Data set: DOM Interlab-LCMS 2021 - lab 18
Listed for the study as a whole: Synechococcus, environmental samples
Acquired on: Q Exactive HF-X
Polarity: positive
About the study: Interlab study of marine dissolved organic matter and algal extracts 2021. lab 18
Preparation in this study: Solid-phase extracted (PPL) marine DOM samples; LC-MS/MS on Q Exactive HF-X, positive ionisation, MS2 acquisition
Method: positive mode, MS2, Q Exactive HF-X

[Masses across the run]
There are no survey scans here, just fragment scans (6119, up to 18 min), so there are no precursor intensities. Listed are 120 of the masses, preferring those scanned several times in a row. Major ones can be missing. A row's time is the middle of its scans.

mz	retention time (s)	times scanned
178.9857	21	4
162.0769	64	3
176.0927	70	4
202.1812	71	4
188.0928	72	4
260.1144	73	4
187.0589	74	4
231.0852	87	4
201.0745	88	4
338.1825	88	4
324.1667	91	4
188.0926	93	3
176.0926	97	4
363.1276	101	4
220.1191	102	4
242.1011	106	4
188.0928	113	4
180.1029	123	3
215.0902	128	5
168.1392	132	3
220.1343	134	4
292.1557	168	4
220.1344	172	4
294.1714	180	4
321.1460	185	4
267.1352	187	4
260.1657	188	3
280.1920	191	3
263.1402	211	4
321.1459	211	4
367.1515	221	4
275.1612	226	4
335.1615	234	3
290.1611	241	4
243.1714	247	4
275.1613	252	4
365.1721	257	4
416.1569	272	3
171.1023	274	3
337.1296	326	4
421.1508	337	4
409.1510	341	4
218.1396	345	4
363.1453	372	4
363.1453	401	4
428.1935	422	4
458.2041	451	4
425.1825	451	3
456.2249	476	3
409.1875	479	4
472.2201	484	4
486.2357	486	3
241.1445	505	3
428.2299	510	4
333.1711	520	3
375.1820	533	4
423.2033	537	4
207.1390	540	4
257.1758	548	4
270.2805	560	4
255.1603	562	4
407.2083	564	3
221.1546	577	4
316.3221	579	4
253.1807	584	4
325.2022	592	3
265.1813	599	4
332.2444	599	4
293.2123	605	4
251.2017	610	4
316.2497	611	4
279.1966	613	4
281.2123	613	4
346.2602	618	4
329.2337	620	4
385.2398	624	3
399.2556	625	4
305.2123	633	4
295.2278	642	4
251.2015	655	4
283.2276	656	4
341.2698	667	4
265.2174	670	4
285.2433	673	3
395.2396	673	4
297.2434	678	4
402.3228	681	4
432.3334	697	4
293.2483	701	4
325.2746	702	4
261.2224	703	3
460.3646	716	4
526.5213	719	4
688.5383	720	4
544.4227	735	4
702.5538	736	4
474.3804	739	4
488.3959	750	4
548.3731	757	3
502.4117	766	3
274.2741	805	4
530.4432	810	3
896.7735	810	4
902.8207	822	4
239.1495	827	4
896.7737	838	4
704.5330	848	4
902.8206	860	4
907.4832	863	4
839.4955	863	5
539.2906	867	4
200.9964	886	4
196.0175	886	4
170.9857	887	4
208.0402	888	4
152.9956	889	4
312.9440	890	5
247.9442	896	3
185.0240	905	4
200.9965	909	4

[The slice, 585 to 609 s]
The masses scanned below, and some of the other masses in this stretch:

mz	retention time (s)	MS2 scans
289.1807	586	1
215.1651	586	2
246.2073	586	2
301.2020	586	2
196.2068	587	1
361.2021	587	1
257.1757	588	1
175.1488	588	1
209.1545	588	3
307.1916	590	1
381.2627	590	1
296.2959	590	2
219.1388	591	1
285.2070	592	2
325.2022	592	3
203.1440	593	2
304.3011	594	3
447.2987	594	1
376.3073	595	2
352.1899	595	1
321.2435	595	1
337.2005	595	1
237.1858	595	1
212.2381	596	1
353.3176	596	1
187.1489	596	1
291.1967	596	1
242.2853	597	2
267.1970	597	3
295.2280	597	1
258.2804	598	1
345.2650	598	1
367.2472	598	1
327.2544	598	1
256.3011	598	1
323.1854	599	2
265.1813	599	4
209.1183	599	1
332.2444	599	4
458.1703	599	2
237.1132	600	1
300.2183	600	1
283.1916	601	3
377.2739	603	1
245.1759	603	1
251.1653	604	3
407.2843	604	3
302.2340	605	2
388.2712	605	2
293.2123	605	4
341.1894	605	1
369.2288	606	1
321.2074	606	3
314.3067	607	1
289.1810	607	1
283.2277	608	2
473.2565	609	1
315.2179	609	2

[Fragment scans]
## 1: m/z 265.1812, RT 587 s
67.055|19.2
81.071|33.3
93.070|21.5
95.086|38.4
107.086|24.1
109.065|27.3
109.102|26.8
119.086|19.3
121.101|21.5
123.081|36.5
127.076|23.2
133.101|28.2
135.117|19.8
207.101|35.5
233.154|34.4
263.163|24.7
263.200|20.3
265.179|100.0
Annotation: The ion is C16H25O3+. Estimated probability 1.00.
Peak formulas, by exact mass:
  67.055: C5H7+
  81.071: C6H9+
  93.070: C7H9+
  95.086: C7H11+
  107.086: C8H11+
  109.065: C7H9O+
  109.102: C8H13+
  119.086: C9H11+
  121.101: C9H13+
  123.081: C8H11O+
  127.076: C7H11O2+
  133.101: C10H13+
  135.117: C10H15+
  207.101: C12H15O3+ loss of C4H10
  233.154: C15H21O2+ loss of CH4O
  265.179: C16H25O3+ (precursor)

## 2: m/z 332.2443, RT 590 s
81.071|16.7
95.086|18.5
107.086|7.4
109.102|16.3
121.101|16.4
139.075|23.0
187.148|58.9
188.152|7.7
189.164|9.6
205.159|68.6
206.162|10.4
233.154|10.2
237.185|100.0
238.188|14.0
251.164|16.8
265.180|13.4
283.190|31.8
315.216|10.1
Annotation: The ion is C17H34NO5+. Estimated probability 1.00.
Peak formulas, by exact mass:
  81.071: C6H9+
  95.086: C7H11+
  107.086: C8H11+
  109.102: C8H13+
  121.101: C9H13+
  139.075: C8H11O2+
  187.148: C14H19+
  189.164: C14H21+
  205.159: C14H21O+
  233.154: C15H21O2+
  237.185: C15H25O2+
  251.164: C15H23O3+
  265.180: C16H25O3+
  283.190: C16H27O4+
  315.216: C17H31O5+ loss of NH3

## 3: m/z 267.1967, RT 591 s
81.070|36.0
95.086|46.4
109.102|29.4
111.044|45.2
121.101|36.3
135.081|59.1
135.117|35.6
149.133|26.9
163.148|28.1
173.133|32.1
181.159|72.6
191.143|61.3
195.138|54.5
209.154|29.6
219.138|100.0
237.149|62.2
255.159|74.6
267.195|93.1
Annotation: The ion is C16H27O3+. Estimated probability 1.00.
Peak formulas, by exact mass:
  81.070: C6H9+
  95.086: C7H11+
  109.102: C8H13+
  111.044: C6H7O2+
  121.101: C9H13+
  135.081: C9H11O+
  135.117: C10H15+
  149.133: C11H17+
  163.148: C12H19+
  173.133: C13H17+
  181.159: C12H21O+ loss of C4H6O2
  191.143: C13H19O+ loss of C3H8O2
  195.138: C12H19O2+ loss of C4H8O
  209.154: C13H21O2+ loss of C3H6O
  219.138: C14H19O2+
  237.149: C14H21O3+ loss of C2H6
  267.195: C16H27O3+ (precursor)

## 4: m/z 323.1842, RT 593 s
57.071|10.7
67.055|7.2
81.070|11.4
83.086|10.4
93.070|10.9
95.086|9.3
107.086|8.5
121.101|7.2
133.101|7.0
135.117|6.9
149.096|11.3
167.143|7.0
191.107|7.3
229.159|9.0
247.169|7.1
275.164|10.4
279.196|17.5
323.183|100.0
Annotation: C16H28NaO5+; most likely C16H28O5 as [M+Na]+. No structure assigned. This ion alone may not settle the call. Estimated probability 0.77.
Peak formulas, by exact mass:
  57.071: C4H9+
  67.055: C5H7+
  81.070: C6H9+
  83.086: C6H11+
  93.070: C7H9+
  95.086: C7H11+
  107.086: C8H11+
  121.101: C9H13+
  133.101: C10H13+
  135.117: C10H15+
  149.096: C10H13O+
  167.143: C11H19O+
  229.159: C16H21O+
  247.169: C16H23O2+
  275.164: C15H24NaO3+ loss of CH4O2
  323.183: C16H28NaO5+ (precursor)

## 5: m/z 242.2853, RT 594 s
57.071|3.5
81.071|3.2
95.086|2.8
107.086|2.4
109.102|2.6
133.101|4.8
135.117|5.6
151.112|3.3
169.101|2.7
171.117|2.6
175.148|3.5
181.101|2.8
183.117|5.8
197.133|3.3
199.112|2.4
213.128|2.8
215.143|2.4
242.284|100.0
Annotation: Ion formula probably C16H36N+.

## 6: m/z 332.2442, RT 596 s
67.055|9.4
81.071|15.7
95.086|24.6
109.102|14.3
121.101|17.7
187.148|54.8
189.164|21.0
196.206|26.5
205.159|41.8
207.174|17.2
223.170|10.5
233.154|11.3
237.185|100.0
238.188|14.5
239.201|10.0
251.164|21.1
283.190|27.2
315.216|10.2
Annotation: The ion is C17H34NO5+. Estimated probability 1.00.
Peak formulas, by exact mass:
  67.055: C5H7+
  81.071: C6H9+
  95.086: C7H11+
  109.102: C8H13+
  121.101: C9H13+
  187.148: C14H19+
  189.164: C14H21+
  196.206: C13H26N+
  205.159: C14H21O+
  207.174: C14H23O+
  223.170: C14H23O2+
  233.154: C15H21O2+
  237.185: C15H25O2+
  239.201: C15H27O2+ loss of C2H7NO3
  251.164: C15H23O3+
  283.190: C16H27O4+
  315.216: C17H31O5+ loss of NH3

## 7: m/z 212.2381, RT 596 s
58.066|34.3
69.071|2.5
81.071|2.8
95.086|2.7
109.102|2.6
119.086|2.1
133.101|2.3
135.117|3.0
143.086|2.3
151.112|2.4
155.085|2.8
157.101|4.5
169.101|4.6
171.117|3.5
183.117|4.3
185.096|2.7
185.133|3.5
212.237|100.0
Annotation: Ion formula probably C14H30N+. Estimated probability 0.84.
Peak formulas, by exact mass:
  58.066: C3H8N+
  69.071: C5H9+
  81.071: C6H9+
  95.086: C7H11+
  109.102: C8H13+
  212.237: C14H30N+ (precursor)

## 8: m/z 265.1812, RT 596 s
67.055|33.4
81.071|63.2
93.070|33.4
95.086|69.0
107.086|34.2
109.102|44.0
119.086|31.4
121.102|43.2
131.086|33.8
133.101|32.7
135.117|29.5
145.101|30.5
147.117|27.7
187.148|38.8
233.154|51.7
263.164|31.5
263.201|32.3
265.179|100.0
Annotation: The ion is C16H25O3+. Estimated probability 1.00.
Peak formulas, by exact mass:
  67.055: C5H7+
  81.071: C6H9+
  93.070: C7H9+
  95.086: C7H11+
  107.086: C8H11+
  109.102: C8H13+
  119.086: C9H11+
  121.102: C9H13+
  131.086: C10H11+
  133.101: C10H13+
  135.117: C10H15+
  145.101: C11H13+
  147.117: C11H15+
  187.148: C14H19+ loss of C2H6O3
  233.154: C15H21O2+ loss of CH4O
  265.179: C16H25O3+ (precursor)

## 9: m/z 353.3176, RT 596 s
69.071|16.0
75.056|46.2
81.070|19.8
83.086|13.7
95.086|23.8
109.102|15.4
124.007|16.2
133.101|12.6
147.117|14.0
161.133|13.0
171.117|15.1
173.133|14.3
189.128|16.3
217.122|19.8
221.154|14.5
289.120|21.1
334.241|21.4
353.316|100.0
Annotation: Ion formula probably C21H41N2O2+. Estimated probability 0.72.
Peak formulas, by exact mass:
  69.071: C5H9+
  75.056: C2H7N2O+
  81.070: C6H9+
  83.086: C6H11+
  95.086: C7H11+
  109.102: C8H13+
  133.101: C10H13+
  147.117: C11H15+
  161.133: C12H17+
  171.117: C13H15+
  173.133: C13H17+
  189.128: C13H17O+
  353.316: C21H41N2O2+ (precursor)

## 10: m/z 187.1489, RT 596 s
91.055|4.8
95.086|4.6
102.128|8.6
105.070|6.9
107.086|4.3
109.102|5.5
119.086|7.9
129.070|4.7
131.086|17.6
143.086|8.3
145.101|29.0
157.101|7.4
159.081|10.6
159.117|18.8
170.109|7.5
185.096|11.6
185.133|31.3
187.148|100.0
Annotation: The ion is C14H19+. This scan alone may not settle the call. Estimated probability 0.97.
Peak formulas, by exact mass:
  91.055: C7H7+ loss of C7H12
  95.086: C7H11+ loss of C7H8
  105.070: C8H9+ loss of C6H10
  107.086: C8H11+ loss of C6H8
  109.102: C8H13+ loss of C6H6
  119.086: C9H11+ loss of C5H8
  129.070: C10H9+ loss of C4H10
  131.086: C10H11+ loss of C4H8
  143.086: C11H11+ loss of C3H8
  145.101: C11H13+ loss of C3H6
  157.101: C12H13+ loss of C2H6
  159.117: C12H15+ loss of C2H4
  187.148: C14H19+ (precursor)

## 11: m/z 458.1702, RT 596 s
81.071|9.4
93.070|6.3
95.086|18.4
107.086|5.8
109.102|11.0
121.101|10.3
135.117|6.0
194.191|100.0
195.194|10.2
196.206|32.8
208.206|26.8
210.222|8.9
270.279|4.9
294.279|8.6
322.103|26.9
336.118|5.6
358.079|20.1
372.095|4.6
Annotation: By mass alone: 135.117 C10H15+, 121.101 C9H13+, 109.102 C8H13+, 107.086 C8H11+, 95.086 C7H11+, 93.070 C7H9+, 81.071 C6H9+.

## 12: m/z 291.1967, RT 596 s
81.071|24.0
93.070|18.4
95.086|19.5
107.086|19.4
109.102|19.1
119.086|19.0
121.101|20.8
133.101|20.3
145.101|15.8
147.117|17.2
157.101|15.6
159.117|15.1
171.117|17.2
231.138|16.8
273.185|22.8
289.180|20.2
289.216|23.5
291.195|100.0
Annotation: The ion is C18H27O3+. Estimated probability 1.00.
Peak formulas, by exact mass:
  81.071: C6H9+
  93.070: C7H9+
  95.086: C7H11+
  107.086: C8H11+
  109.102: C8H13+
  119.086: C9H11+
  121.101: C9H13+
  133.101: C10H13+
  145.101: C11H13+
  147.117: C11H15+
  157.101: C12H13+
  159.117: C12H15+
  171.117: C13H15+
  231.138: C15H19O2+ loss of C3H8O
  273.185: C18H25O2+ loss of H2O
  291.195: C18H27O3+ (precursor)

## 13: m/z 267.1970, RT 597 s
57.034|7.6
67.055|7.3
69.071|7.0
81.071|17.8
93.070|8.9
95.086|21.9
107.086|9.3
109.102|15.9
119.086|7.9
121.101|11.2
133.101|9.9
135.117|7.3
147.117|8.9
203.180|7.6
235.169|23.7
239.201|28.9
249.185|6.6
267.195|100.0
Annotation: The ion is C16H27O3+. Estimated probability 1.00.
Peak formulas, by exact mass:
  57.034: C3H5O+
  67.055: C5H7+
  69.071: C5H9+
  81.071: C6H9+
  93.070: C7H9+
  95.086: C7H11+
  107.086: C8H11+
  109.102: C8H13+
  119.086: C9H11+
  121.101: C9H13+
  133.101: C10H13+
  135.117: C10H15+
  147.117: C11H15+
  203.180: C15H23+ loss of CH2O2 + H2O
  235.169: C15H23O2+ loss of CH4O
  239.201: C15H27O2+ loss of CO
  249.185: C16H25O2+ loss of H2O
  267.195: C16H27O3+ (precursor)

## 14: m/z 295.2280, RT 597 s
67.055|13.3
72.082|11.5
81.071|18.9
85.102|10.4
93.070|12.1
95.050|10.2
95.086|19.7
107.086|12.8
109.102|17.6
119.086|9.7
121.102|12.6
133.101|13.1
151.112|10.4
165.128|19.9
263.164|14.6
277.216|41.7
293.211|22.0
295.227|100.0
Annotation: The ion is C18H31O3+. Estimated probability 1.00.
Peak formulas, by exact mass:
  67.055: C5H7+
  81.071: C6H9+
  85.102: C6H13+
  93.070: C7H9+
  95.050: C6H7O+
  95.086: C7H11+
  107.086: C8H11+
  109.102: C8H13+
  119.086: C9H11+
  121.102: C9H13+
  133.101: C10H13+
  151.112: C10H15O+
  165.128: C11H17O+
  277.216: C18H29O2+ loss of H2O
  295.227: C18H31O3+ (precursor)

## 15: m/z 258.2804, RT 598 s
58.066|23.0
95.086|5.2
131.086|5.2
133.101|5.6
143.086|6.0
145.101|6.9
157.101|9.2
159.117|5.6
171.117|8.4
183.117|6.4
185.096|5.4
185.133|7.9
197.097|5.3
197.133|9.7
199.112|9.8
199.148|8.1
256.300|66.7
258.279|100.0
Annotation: Ion formula probably C16H36NO+.

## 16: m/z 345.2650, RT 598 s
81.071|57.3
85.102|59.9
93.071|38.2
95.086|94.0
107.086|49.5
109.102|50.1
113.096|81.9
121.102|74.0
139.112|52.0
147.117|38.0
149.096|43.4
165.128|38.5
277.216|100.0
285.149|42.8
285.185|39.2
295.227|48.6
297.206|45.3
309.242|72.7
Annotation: Tentatively the lipid FA 18:1;O3 methyl ester (C19H36O5, [M+H]+). Estimated probability 0.50.
Peak formulas, by exact mass:
  81.071: C6H9+
  85.102: C6H13+
  93.071: C7H9+
  95.086: C7H11+
  107.086: C8H11+
  109.102: C8H13+
  113.096: C7H13O+
  121.102: C9H13+
  139.112: C9H15O+
  147.117: C11H15+
  149.096: C10H13O+
  165.128: C11H17O+
  277.216: C18H29O2+
  295.227: C18H31O3+
  297.206: C17H29O4+
  309.242: C19H33O3+ loss of 2 H2O

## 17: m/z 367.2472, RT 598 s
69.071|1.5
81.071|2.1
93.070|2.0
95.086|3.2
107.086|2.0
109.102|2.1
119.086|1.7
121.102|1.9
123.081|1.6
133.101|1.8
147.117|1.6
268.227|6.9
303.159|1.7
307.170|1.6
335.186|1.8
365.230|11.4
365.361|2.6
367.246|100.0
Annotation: Comes out with scan 16, and together they fit one molecule, C19H36O5, as [M+H]+ there and [M+Na]+ here. So this ion is probably C19H36NaO5+.
Peak formulas, by exact mass:
  69.071: C5H9+
  81.071: C6H9+
  93.070: C7H9+
  95.086: C7H11+
  107.086: C8H11+
  109.102: C8H13+
  119.086: C9H11+
  121.102: C9H13+
  123.081: C8H11O+
  133.101: C10H13+
  147.117: C11H15+
  367.246: C19H36NaO5+ (precursor)

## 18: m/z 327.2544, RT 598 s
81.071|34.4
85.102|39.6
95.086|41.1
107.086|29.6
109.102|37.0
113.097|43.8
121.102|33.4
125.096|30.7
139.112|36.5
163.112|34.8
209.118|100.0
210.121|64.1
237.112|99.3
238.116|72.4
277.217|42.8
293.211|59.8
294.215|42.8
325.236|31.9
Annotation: C19H35O4+; most likely C19H34O4 as [M+H]+. No structure assigned. Estimated probability 0.82.
Peak formulas, by exact mass:
  81.071: C6H9+
  85.102: C6H13+
  95.086: C7H11+
  107.086: C8H11+
  109.102: C8H13+
  113.097: C7H13O+
  121.102: C9H13+
  125.096: C8H13O+
  139.112: C9H15O+
  163.112: C11H15O+
  277.217: C18H29O2+
  293.211: C18H29O3+

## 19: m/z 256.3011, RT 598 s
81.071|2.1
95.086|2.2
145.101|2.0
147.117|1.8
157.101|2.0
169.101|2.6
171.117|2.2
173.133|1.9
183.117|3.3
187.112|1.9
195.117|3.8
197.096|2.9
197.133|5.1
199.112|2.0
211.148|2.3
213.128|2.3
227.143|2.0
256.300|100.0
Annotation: Unknown.

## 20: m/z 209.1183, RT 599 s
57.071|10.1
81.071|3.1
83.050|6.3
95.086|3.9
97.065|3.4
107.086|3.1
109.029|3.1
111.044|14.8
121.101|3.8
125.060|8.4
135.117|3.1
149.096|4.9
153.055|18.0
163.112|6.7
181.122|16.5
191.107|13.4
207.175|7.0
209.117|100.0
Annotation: The ion is C12H17O3+. Estimated probability 1.00.
Peak formulas, by exact mass:
  57.071: C4H9+
  81.071: C6H9+
  83.050: C5H7O+
  95.086: C7H11+
  97.065: C6H9O+
  107.086: C8H11+
  109.029: C6H5O2+
  111.044: C6H7O2+ loss of C6H10O
  121.101: C9H13+ loss of C3H4O3
  125.060: C7H9O2+ loss of C5H8O
  135.117: C10H15+ loss of C2H2O3
  149.096: C10H13O+ loss of C2H4O2
  153.055: C8H9O3+ loss of C4H8
  163.112: C11H15O+ loss of CH2O2
  181.122: C11H17O2+ loss of CO
  191.107: C12H15O2+ loss of H2O
  209.117: C12H17O3+ (precursor)

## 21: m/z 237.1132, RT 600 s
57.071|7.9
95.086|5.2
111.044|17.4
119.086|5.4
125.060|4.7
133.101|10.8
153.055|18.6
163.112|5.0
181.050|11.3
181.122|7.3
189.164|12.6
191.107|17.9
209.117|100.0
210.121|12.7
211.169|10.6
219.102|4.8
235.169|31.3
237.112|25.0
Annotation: The ion is C13H17O4+. Estimated probability 0.99.
Peak formulas, by exact mass:
  57.071: C4H9+
  95.086: C7H11+
  111.044: C6H7O2+
  119.086: C9H11+
  125.060: C7H9O2+
  133.101: C10H13+
  153.055: C8H9O3+ loss of C5H8O
  163.112: C11H15O+ loss of C2H2O3
  181.050: C9H9O4+ loss of C4H8
  181.122: C11H17O2+ loss of C2O2
  191.107: C12H15O2+ loss of CH2O2
  209.117: C12H17O3+ loss of CO
  219.102: C13H15O3+ loss of H2O
  237.112: C13H17O4+ (precursor)
Chance of each structure for C13H16O4 [M+H]+:
  0.11 CC1(C)CC(=O)C2=C(C1)OC1OC(=O)CC21C
  0.06 CC1(C)CC(=O)C2=C(C1)OC1(CCC(=O)O1)C2
  0.83 not listed

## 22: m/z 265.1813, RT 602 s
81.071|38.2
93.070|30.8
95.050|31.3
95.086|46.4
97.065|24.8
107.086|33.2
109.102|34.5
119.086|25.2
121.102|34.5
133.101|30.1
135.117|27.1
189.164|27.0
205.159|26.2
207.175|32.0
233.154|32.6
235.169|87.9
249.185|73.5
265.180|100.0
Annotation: The ion is C16H25O3+. Estimated probability 0.99.
Peak formulas, by exact mass:
  81.071: C6H9+
  93.070: C7H9+
  95.050: C6H7O+
  95.086: C7H11+
  97.065: C6H9O+
  107.086: C8H11+
  109.102: C8H13+
  119.086: C9H11+
  121.102: C9H13+
  133.101: C10H13+
  135.117: C10H15+
  189.164: C14H21+ loss of C2H4O3
  205.159: C14H21O+ loss of C2H4O2
  207.175: C14H23O+ loss of C2H2O2
  233.154: C15H21O2+ loss of CH4O
  235.169: C15H23O2+ loss of CH2O
  265.180: C16H25O3+ (precursor)

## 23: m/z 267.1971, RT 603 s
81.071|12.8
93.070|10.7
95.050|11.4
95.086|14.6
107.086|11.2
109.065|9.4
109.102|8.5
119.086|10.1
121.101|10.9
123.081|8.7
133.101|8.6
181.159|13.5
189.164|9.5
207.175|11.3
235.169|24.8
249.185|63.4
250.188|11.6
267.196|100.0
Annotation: The ion is C16H27O3+. Estimated probability 1.00.
Peak formulas, by exact mass:
  81.071: C6H9+
  93.070: C7H9+
  95.050: C6H7O+
  95.086: C7H11+
  107.086: C8H11+
  109.065: C7H9O+
  109.102: C8H13+
  119.086: C9H11+
  121.101: C9H13+
  123.081: C8H11O+
  133.101: C10H13+
  181.159: C12H21O+ loss of C4H6O2
  189.164: C14H21+ loss of C2H6O3
  207.175: C14H23O+ loss of C2H4O2
  235.169: C15H23O2+ loss of CH4O
  249.185: C16H25O2+ loss of H2O
  267.196: C16H27O3+ (precursor)

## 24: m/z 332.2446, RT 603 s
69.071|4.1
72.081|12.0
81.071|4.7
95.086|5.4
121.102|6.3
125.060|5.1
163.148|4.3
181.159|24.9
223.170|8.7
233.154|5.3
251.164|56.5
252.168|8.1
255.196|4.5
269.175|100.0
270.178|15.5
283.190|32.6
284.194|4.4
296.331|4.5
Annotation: C17H34NO5+; most likely C17H30O5 as [M+NH4]+. No structure assigned. Estimated probability 0.96.
Peak formulas, by exact mass:
  69.071: C5H9+
  81.071: C6H9+
  95.086: C7H11+
  121.102: C9H13+
  125.060: C7H9O2+
  163.148: C12H19+
  181.159: C12H21O+
  223.170: C14H23O2+
  233.154: C15H21O2+
  251.164: C15H23O3+
  255.196: C15H27O3+ loss of C2H7NO2
  269.175: C15H25O4+
  283.190: C16H27O4+

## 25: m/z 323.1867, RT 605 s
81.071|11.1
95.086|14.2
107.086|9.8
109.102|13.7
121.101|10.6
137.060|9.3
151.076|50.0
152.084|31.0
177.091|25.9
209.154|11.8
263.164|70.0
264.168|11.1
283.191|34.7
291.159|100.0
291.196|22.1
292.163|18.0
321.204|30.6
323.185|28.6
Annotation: C18H27O5+; most likely C18H26O5 as [M+H]+. No structure assigned. Estimated probability 0.78.
Peak formulas, by exact mass:
  81.071: C6H9+
  95.086: C7H11+
  107.086: C8H11+
  109.102: C8H13+
  121.101: C9H13+
  137.060: C8H9O2+
  151.076: C9H11O2+
  152.084: C9H12O2+•
  177.091: C11H13O2+
  209.154: C13H21O2+
  263.164: C16H23O3+ loss of C2H4O2
  291.159: C17H23O4+ loss of CH4O
  323.185: C18H27O5+ (precursor)

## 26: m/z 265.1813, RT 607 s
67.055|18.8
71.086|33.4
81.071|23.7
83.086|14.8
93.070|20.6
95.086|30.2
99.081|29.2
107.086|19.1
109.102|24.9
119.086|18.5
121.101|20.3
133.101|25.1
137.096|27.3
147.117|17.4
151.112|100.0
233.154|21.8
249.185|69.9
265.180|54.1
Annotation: The ion is C16H25O3+. Estimated probability 0.98.
Peak formulas, by exact mass:
  67.055: C5H7+
  71.086: C5H11+
  81.071: C6H9+
  83.086: C6H11+
  93.070: C7H9+
  95.086: C7H11+
  99.081: C6H11O+
  107.086: C8H11+
  109.102: C8H13+
  119.086: C9H11+
  121.101: C9H13+
  133.101: C10H13+
  137.096: C9H13O+
  147.117: C11H15+
  151.112: C10H15O+
  233.154: C15H21O2+ loss of CH4O
  265.180: C16H25O3+ (precursor)

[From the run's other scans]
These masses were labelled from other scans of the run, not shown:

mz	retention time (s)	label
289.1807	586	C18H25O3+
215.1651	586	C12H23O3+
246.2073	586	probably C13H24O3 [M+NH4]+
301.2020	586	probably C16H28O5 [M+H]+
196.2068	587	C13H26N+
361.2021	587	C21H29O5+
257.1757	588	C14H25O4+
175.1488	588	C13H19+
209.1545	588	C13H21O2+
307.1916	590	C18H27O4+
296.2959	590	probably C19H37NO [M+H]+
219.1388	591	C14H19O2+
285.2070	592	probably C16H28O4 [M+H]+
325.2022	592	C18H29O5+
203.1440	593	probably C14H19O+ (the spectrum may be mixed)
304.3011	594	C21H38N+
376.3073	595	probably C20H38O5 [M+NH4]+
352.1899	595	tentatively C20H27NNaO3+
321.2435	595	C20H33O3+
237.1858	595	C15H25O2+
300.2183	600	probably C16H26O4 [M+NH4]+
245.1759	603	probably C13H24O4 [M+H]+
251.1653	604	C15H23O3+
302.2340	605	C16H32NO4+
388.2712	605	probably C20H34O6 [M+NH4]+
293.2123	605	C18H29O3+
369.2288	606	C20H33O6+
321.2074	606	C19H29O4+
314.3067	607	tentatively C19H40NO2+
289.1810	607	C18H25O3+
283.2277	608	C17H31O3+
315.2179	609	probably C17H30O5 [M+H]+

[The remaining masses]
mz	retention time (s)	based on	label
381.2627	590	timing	probably [M+Na]+ of the molecule that gives 376.3073 (C20H38O5)
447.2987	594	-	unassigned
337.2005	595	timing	probably [M+Na]+ of the molecule that gives 332.2444 (C17H30O5)
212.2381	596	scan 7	tentatively C14H30N+
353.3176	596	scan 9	tentatively C21H41N2O2+
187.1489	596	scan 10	probably C14H19+
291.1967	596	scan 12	C18H27O3+
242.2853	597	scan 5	tentatively C16H36N+
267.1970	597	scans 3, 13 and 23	C16H27O3+
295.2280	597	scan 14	C18H31O3+
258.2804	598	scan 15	tentatively C16H36NO+
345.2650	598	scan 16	tentatively FA 18:1;O3 methyl ester, C19H36O5 [M+H]+
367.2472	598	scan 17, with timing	probably [M+Na]+ of the molecule that gives 345.2650 (tentatively FA 18:1;O3 methyl ester)
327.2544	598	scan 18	probably C19H34O4 [M+H]+
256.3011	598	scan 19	unassigned
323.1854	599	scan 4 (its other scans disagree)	probably C16H28O5 [M+Na]+
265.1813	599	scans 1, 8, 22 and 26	C16H25O3+
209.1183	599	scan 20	C12H17O3+
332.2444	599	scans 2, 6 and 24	probably C17H30O5 [M+NH4]+
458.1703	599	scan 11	unassigned
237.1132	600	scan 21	C13H17O4+
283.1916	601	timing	probably [M+H]+ of the molecule that gives 300.2183 (C16H26O4)
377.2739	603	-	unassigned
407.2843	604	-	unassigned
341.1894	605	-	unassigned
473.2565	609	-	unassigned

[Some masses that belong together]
- At 595 s, 2 masses probably come from one molecule, C20H38O5: 376.3073 [M+NH4]+ and 381.2627 [M+Na]+.
- At 598 s, 2 masses probably come from one molecule, tentatively FA 18:1;O3 methyl ester (C19H36O5): 345.2650 [M+H]+ and 367.2472 [M+Na]+.
- At 599 s, 2 masses probably come from one molecule, C17H30O5: 332.2444 [M+NH4]+ and 337.2005 [M+Na]+.
- At 600 s, 2 masses probably come from one molecule, C16H26O4: 300.2183 [M+NH4]+ and 283.1916 [M+H]+.